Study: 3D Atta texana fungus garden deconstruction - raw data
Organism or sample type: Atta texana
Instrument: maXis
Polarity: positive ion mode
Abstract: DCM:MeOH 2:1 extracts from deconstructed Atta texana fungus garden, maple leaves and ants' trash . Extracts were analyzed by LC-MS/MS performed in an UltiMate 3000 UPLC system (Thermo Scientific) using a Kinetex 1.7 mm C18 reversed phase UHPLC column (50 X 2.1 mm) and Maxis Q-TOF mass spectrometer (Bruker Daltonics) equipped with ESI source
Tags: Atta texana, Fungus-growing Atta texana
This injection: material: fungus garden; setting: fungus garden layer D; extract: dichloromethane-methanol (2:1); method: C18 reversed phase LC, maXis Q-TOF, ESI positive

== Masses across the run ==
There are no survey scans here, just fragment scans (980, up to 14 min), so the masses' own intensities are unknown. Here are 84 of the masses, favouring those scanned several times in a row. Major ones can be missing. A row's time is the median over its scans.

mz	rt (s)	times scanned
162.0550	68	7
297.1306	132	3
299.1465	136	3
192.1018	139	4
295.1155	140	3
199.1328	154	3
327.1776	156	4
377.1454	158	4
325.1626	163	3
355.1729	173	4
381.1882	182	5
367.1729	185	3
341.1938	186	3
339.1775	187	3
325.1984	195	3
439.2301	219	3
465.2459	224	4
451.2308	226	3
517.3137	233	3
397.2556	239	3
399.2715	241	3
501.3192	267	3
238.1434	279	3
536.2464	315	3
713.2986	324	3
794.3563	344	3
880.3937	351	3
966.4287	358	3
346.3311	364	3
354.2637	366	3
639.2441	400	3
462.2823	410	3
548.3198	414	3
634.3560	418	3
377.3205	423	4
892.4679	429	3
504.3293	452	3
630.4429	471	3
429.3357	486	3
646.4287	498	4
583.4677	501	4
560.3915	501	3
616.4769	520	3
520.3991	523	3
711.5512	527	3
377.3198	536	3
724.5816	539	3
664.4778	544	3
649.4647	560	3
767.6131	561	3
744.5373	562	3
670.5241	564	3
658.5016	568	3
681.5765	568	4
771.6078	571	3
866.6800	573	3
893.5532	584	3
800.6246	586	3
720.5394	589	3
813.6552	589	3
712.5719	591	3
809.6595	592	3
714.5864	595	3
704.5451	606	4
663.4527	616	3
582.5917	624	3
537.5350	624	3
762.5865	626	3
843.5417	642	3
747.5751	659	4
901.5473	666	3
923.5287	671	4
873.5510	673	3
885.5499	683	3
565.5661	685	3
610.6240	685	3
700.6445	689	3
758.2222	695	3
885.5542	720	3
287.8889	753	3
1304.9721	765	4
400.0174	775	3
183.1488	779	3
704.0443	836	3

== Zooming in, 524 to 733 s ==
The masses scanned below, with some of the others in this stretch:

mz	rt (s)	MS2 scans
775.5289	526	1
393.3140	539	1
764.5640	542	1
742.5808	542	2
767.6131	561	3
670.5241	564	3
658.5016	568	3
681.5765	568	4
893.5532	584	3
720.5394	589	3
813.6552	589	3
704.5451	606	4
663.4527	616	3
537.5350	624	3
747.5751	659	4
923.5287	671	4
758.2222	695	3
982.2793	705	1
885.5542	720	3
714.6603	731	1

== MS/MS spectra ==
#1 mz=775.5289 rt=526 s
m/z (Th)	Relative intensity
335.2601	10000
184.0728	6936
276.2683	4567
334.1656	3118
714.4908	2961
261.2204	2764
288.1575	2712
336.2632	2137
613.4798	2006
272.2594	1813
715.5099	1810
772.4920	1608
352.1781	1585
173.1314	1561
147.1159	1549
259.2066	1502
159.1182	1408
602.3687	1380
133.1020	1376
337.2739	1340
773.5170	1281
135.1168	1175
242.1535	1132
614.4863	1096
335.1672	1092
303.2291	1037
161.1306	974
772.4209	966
Losses from the precursor: C2H4O2 to 715.5099, C6H10O5 to 613.4798. Fragments with one fitting formula: 135.1168 C10H15+, 133.1020 C10H13+.

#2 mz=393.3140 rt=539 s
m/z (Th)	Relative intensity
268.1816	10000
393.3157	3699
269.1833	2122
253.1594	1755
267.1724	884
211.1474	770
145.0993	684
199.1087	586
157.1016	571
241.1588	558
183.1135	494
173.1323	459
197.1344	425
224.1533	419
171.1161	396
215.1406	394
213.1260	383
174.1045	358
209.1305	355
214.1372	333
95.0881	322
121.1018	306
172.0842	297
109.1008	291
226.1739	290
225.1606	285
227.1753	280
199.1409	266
Ion formula probably C28H41O+. A better scan would help confirm this. Estimated probability 0.84.
Chance of each structure for C28H40O [M+H]+: Ergosta-4,6,8(14),22-tetraen-3-one, CC(C)C(C)C=CC(C)C1CCC2=C3C=CC4=CC(=O)CCC4(C)C3CCC21C: 0.34; C=C1C(=CC=C2CCCC3(C)C2CCC3C(C)C=CC=CC=O)CC(C)CC1C: 0.05; none of these: 0.61
Annotated peaks: 157.1016 C12H13+; 173.1323 C13H17+; 211.1474 C16H19+; 241.1588 C17H21O+; 253.1594 C18H21O+; 268.1816 C19H24O+•; 393.3157 precursor

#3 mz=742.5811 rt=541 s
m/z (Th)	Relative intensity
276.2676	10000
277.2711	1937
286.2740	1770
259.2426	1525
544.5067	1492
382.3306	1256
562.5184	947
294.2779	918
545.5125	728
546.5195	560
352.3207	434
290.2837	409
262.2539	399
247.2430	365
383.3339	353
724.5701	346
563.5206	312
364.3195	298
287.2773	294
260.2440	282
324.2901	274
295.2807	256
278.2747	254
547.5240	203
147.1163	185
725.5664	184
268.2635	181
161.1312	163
[M+H]+ of HexCer 36:2;O3, C42H79NO9. Estimated probability 0.96.
Annotated peaks: 259.2426 C19H31+; 276.2676 C19H34N+; 286.2740 C17H36NO2+; 290.2837 C20H36N+; 294.2779 C19H36NO+; 352.3207 C22H42NO2+; 382.3306 C23H44NO3+; 562.5184 C36H68NO3+

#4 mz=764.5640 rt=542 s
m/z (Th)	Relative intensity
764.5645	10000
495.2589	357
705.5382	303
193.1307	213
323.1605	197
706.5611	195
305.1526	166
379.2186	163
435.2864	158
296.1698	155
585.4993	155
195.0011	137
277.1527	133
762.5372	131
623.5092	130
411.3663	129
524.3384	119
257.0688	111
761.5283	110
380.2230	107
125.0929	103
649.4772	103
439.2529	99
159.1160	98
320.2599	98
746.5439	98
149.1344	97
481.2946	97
Elutes with scan 3, and the two masses fit one molecule, C42H79NO9, as [M+H]+ there and [M+Na]+ here. Probably HexCer 36:2;O3, C42H79NO9, as [M+Na]+. Another ion of the same compound would help confirm this. Estimated probability 0.89.
Annotated peaks: 125.0929 C6H14NaO+; 159.1160 C12H15+; 296.1698 C12H26NO7+; 320.2599 C20H34NO2+; 380.2230 C24H30NO3+; 495.2589 C24H40NaO9+; 623.5092 C34H71O9+; 764.5645 precursor

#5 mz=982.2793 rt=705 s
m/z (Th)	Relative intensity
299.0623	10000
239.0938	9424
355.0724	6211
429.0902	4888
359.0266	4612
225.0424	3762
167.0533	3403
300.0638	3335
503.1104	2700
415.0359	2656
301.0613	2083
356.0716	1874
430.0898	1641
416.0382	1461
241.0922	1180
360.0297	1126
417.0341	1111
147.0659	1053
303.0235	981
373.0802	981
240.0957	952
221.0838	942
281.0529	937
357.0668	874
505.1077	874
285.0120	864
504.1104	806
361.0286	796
Likely siloxane background ion. Estimated probability 0.95.

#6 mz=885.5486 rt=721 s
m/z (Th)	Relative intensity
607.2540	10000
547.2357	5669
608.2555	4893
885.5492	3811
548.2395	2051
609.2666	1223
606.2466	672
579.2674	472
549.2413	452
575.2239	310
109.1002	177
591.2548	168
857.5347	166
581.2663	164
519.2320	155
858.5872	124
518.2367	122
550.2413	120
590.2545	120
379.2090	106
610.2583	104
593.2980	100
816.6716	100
C55H73N4O6+; most likely C55H72N4O6 as [M+H]+. No structure assigned. Estimated probability 0.89. Likely class: Tetrapyrroles and derivatives.
Annotated peaks: 547.2357 C33H31N4O4+; 607.2540 C35H35N4O6+; 885.5492 precursor

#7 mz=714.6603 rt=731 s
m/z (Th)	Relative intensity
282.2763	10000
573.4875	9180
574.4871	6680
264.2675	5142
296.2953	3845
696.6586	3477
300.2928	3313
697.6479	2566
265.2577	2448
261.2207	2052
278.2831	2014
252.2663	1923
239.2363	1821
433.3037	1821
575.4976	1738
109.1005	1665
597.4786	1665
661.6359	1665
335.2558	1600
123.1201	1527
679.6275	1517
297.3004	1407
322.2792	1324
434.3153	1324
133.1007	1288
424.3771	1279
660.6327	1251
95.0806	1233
Ion formula C43H88NO6+; adduct and structure open. A better scan would help confirm this.

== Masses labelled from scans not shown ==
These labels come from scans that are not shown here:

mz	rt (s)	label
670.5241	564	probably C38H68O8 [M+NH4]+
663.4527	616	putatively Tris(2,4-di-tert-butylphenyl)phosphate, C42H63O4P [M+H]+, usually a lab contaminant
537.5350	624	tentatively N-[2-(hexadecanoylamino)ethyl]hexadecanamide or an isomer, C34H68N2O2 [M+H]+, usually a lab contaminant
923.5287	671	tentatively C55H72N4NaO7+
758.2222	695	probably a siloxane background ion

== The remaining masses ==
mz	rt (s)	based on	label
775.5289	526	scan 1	no label
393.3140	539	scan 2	tentatively C28H41O+
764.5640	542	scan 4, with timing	probably [M+Na]+ of the molecule that gives 742.5808 (HexCer 36:2;O3)
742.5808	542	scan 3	HexCer 36:2;O3, C42H79NO9 [M+H]+
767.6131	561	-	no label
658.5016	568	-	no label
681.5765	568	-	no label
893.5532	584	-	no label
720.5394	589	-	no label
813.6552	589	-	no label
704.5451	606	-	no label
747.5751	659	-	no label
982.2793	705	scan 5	probably a siloxane background ion
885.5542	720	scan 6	probably C55H72N4O6 [M+H]+
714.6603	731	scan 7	probably C43H88NO6+

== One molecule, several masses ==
- At 542 s, 2 masses probably come from one molecule, HexCer 36:2;O3 (C42H79NO9): 742.5808 [M+H]+ and 764.5640 [M+Na]+.